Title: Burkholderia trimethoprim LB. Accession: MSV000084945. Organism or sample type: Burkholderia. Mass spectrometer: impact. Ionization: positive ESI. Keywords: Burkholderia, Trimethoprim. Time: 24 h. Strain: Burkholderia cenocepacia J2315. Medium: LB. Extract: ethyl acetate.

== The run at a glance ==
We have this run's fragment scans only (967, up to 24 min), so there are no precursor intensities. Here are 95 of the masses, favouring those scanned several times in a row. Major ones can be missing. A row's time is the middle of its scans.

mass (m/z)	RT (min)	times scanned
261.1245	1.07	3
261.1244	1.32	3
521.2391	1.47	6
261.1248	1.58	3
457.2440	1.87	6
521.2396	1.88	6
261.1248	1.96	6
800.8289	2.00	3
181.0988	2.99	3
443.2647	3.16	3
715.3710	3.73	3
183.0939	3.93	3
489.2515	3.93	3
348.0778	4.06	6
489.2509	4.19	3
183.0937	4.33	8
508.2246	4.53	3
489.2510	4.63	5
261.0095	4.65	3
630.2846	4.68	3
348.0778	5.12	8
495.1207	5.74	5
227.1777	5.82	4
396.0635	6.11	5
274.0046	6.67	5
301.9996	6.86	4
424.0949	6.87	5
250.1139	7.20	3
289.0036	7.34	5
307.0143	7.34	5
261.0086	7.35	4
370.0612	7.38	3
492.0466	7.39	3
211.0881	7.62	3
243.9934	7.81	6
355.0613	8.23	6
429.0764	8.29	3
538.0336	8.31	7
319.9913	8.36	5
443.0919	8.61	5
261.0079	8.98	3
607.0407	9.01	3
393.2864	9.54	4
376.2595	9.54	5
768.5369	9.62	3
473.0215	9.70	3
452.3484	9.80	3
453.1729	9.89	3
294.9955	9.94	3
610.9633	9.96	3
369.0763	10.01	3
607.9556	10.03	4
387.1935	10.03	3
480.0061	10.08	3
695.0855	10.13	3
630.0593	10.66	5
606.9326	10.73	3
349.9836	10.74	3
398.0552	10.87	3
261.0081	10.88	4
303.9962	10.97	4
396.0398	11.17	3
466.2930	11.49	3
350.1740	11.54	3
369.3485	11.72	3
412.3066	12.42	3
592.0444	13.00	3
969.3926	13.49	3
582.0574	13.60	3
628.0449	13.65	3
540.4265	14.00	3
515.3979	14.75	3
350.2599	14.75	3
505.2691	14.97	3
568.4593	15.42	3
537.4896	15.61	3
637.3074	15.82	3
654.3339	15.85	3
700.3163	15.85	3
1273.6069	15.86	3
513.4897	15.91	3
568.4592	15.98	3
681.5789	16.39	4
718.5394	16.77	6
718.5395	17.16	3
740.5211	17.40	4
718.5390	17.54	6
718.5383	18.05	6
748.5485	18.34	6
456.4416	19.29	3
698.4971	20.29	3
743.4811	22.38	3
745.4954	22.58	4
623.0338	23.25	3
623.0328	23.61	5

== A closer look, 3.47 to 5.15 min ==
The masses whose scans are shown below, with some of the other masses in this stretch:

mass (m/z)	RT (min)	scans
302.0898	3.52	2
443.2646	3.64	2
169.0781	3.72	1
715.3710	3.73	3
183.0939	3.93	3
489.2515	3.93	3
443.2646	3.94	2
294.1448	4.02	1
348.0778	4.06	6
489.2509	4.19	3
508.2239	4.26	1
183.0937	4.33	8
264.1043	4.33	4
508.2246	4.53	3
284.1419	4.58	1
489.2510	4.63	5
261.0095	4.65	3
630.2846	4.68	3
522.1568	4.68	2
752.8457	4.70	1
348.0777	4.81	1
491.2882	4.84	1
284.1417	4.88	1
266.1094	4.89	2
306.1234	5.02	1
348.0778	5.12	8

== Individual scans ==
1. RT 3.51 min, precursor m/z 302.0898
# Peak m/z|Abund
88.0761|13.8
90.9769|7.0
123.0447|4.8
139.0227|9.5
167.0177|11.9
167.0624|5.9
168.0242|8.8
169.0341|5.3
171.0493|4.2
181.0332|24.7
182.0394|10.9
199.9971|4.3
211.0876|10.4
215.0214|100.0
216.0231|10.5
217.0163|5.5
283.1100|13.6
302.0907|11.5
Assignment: Likely formula C13H19NO3S2 ([M+H]+, ion C13H20NO3S2+).
Fragment ions:
  302.0907: precursor
  217.0163: C12H9S2+
  215.0214: C9H11O2S2+
  181.0332: C9H9O2S+
  171.0493: C8H11O2S+
  167.0177: C8H7O2S+
  139.0227: C7H7OS+
  123.0447: C7H7O2+
  88.0761: C4H10NO+

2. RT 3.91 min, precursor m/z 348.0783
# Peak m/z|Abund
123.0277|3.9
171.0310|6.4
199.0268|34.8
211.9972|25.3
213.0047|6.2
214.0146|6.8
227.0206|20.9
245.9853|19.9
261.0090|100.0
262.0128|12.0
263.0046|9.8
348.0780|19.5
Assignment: Best ion formula, uncertain: C14H22NO3S3+.
Fragment ions:
  348.0780: precursor
  263.0046: C13H11S3+
  261.0090: C10H13O2S3+
  227.0206: C10H11O2S2+
  213.0047: C9H9O2S2+
  171.0310: C8H11S2+

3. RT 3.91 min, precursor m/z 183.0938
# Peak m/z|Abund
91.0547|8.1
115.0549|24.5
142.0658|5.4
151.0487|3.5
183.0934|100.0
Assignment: Likely formula C12H10N2 ([M+H]+, ion C12H11N2+).
Candidates for C12H10N2 [M+H]+, with the chance of each:
  44% Harman, Cc1nccc2c1[nH]c1ccccc12
  56% none of these
Fragment ions:
  183.0934: precursor
  142.0658: C10H8N+
  115.0549: C9H7+
  91.0547: C7H7+

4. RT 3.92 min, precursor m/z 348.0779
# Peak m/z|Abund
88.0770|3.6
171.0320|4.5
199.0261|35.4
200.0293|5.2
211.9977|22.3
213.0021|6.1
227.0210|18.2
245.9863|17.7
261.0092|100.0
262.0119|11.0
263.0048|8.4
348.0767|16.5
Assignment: Best ion formula, uncertain: C14H22NO3S3+.
Fragment ions:
  348.0767: precursor
  263.0048: C13H11S3+
  261.0092: C10H13O2S3+
  227.0210: C10H11O2S2+
  199.0261: C9H11OS2+

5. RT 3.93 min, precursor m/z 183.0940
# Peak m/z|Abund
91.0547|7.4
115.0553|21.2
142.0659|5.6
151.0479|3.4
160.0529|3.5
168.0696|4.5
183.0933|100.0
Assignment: [M+H]+ of C12H10N2, probably Harman, Cc1nccc2c1[nH]c1ccccc12.
Candidates for C12H10N2 [M+H]+, with the chance of each:
  87% Harman, Cc1nccc2c1[nH]c1ccccc12
  13% none of these
Fragment ions:
  183.0933: precursor
  142.0659: C10H8N+
  115.0553: C9H7+
  91.0547: C7H7+

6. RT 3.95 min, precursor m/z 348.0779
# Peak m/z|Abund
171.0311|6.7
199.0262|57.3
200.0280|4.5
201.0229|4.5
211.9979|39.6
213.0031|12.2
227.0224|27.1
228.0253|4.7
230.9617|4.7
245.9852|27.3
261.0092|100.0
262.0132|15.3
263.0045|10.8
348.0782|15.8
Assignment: Best ion formula, uncertain: C14H22NO3S3+.
Fragment ions:
  348.0782: precursor
  263.0045: C13H11S3+
  261.0092: C10H13O2S3+
  230.9617: C8H7O2S3+
  199.0262: C9H11OS2+
  171.0311: C8H11S2+

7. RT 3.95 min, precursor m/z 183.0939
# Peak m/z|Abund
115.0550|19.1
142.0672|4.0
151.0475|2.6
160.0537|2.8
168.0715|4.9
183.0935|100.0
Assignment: [M+H]+ of C12H10N2, probably Harman, Cc1nccc2c1[nH]c1ccccc12.
Candidates for C12H10N2 [M+H]+, with the chance of each:
  90% Harman, Cc1nccc2c1[nH]c1ccccc12
  10% none of these
Fragment ions:
  183.0935: precursor
  142.0672: C10H8N+
  115.0550: C9H7+

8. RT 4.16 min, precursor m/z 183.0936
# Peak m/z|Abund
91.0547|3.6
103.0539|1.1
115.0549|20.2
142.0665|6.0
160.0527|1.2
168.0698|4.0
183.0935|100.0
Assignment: [M+H]+ of C12H10N2, probably Harman, Cc1nccc2c1[nH]c1ccccc12.
Candidates for C12H10N2 [M+H]+, with the chance of each:
  89% Harman, Cc1nccc2c1[nH]c1ccccc12
  11% none of these
Fragment ions:
  183.0935: precursor
  142.0665: C10H8N+
  115.0549: C9H7+
  103.0539: C8H7+
  91.0547: C7H7+

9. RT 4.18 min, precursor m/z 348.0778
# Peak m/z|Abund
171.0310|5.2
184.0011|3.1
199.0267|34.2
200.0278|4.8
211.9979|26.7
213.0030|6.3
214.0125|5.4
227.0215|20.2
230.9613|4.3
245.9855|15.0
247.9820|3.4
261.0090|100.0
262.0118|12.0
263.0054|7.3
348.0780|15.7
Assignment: Best ion formula, uncertain: C14H22NO3S3+.
Fragment ions:
  348.0780: precursor
  263.0054: C13H11S3+
  261.0090: C10H13O2S3+
  230.9613: C8H7O2S3+
  171.0310: C8H11S2+

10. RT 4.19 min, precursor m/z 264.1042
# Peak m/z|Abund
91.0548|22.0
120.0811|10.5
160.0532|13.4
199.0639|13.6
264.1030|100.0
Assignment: Likely formula C17H13NO2 ([M+H]+, ion C17H14NO2+). A better scan would help confirm this.
Fragment ions:
  264.1030: precursor
  91.0548: C7H7+

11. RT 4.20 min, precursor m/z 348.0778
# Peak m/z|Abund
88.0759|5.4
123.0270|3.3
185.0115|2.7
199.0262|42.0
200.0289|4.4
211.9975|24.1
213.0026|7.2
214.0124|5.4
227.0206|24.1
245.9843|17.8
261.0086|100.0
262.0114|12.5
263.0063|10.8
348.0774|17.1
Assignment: Best ion formula, uncertain: C14H22NO3S3+.
Fragment ions:
  348.0774: precursor
  261.0086: C10H13O2S3+
  227.0206: C10H11O2S2+
  199.0262: C9H11OS2+
  88.0759: C4H10NO+

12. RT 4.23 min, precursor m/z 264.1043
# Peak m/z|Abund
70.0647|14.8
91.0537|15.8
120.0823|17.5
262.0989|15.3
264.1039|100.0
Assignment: The ion is C17H14NO2+. A better scan would help confirm this.

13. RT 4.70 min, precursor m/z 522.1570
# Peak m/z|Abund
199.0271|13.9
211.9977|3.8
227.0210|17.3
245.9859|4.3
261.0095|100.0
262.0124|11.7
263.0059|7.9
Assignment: Tentative formulas, best first: C24H28NO12+, score 0.10; C23H28N3O9S+, score 0.09.

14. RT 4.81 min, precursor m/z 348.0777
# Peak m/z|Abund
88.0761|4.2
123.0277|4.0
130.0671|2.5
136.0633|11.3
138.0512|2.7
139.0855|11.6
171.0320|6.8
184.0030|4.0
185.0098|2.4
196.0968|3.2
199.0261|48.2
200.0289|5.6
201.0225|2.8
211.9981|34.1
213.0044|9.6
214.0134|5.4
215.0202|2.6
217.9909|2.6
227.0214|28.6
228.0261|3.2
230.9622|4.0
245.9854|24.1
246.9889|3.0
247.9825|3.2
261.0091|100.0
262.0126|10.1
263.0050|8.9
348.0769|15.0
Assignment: Best ion formula, uncertain: C14H22NO3S3+.
Fragment ions:
  348.0769: precursor
  263.0050: C13H11S3+
  261.0091: C10H13O2S3+
  230.9622: C8H7O2S3+
  199.0261: C9H11OS2+
  123.0277: C7H7S+
  88.0761: C4H10NO+

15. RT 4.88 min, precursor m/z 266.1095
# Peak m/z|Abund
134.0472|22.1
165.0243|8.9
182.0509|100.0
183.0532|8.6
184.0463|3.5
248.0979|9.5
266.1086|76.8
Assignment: [M+H]+ of C11H15N5OS, probably CSc1nc(NCC=C(C)CO)c2[nH]cnc2n1.
Candidates for C11H15N5OS [M+H]+, with the chance of each:
  73% CSc1nc(NCC=C(C)CO)c2[nH]cnc2n1
  27% none of these
Fragment ions:
  266.1086: precursor
  248.0979: C11H14N5S+
  182.0509: C6H8N5S+ from *Nc1nc(SC)nc2nc[nH]c12
  165.0243: C6H5N4S+ from *c1nc(SC)nc2nc[nH]c12
  134.0472: C5H4N5+

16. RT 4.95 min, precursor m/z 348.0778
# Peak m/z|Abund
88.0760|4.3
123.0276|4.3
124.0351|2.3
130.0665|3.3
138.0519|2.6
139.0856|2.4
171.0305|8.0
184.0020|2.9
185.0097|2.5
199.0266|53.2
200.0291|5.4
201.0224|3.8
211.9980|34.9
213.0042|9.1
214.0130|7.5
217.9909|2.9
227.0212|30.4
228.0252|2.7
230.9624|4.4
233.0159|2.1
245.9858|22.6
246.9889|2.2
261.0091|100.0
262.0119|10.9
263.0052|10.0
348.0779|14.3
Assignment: Best ion formula, uncertain: C14H22NO3S3+.
Fragment ions:
  348.0779: precursor
  263.0052: C13H11S3+
  261.0091: C10H13O2S3+
  230.9624: C8H7O2S3+
  227.0212: C10H11O2S2+
  171.0305: C8H11S2+
  123.0276: C7H7S+
  88.0760: C4H10NO+

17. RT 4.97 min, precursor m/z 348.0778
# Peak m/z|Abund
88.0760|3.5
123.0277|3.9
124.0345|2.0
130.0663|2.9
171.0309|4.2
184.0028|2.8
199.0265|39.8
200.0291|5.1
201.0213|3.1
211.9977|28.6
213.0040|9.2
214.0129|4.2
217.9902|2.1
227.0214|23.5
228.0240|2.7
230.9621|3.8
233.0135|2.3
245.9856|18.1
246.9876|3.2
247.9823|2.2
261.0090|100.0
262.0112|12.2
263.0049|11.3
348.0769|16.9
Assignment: Best ion formula, uncertain: C14H22NO3S3+.
Fragment ions:
  348.0769: precursor
  263.0049: C13H11S3+
  261.0090: C10H13O2S3+
  199.0265: C9H11OS2+
  171.0309: C8H11S2+

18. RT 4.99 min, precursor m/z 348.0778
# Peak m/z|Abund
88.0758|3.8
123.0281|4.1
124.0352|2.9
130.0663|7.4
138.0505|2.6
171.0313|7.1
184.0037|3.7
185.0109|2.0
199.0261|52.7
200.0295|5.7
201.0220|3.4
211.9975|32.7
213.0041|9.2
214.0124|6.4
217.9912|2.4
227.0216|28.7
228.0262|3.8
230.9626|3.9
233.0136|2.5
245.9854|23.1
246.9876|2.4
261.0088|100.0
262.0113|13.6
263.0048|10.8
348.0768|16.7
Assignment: Best ion formula, uncertain: C14H22NO3S3+.
Fragment ions:
  348.0768: precursor
  263.0048: C13H11S3+
  261.0088: C10H13O2S3+
  213.0041: C9H9O2S2+
  199.0261: C9H11OS2+
  171.0313: C8H11S2+
  130.0663: C9H8N+
  123.0281: C7H7S+

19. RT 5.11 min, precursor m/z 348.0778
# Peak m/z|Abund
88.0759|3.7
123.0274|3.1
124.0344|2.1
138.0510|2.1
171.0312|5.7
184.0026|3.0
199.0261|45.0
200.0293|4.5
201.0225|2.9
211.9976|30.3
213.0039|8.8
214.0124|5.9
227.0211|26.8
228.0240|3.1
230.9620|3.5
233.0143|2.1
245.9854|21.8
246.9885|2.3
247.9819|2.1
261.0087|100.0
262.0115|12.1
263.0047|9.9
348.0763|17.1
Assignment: Best ion formula, uncertain: C14H22NO3S3+.
Fragment ions:
  348.0763: precursor
  263.0047: C13H11S3+
  261.0087: C10H13O2S3+
  227.0211: C10H11O2S2+
  199.0261: C9H11OS2+
  171.0312: C8H11S2+

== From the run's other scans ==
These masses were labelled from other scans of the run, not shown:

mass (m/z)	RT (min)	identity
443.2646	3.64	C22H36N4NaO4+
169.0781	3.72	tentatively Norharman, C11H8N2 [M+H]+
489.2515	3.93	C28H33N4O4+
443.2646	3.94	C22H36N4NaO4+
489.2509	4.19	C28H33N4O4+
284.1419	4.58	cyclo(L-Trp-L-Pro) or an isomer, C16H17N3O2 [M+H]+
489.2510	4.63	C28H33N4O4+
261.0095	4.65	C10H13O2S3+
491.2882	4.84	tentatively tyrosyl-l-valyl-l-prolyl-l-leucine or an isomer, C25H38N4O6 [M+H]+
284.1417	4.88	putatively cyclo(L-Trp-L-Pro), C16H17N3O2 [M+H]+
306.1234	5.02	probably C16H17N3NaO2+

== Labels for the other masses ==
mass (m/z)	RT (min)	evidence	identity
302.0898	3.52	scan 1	probably C13H19NO3S2 [M+H]+
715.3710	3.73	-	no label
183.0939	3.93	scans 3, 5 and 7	likely Harman, C12H10N2 [M+H]+
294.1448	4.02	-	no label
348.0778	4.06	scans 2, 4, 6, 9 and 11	tentatively C14H22NO3S3+
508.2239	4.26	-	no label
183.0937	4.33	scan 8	likely Harman, C12H10N2 [M+H]+
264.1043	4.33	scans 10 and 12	probably C17H13NO2 [M+H]+
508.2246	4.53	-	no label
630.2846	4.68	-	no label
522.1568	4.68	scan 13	no label
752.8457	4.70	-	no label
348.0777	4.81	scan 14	tentatively C14H22NO3S3+
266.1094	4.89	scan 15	likely CSc1nc(NCC=C(C)CO)c2[nH]cnc2n1, C11H15N5OS [M+H]+
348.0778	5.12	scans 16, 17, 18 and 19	tentatively C14H22NO3S3+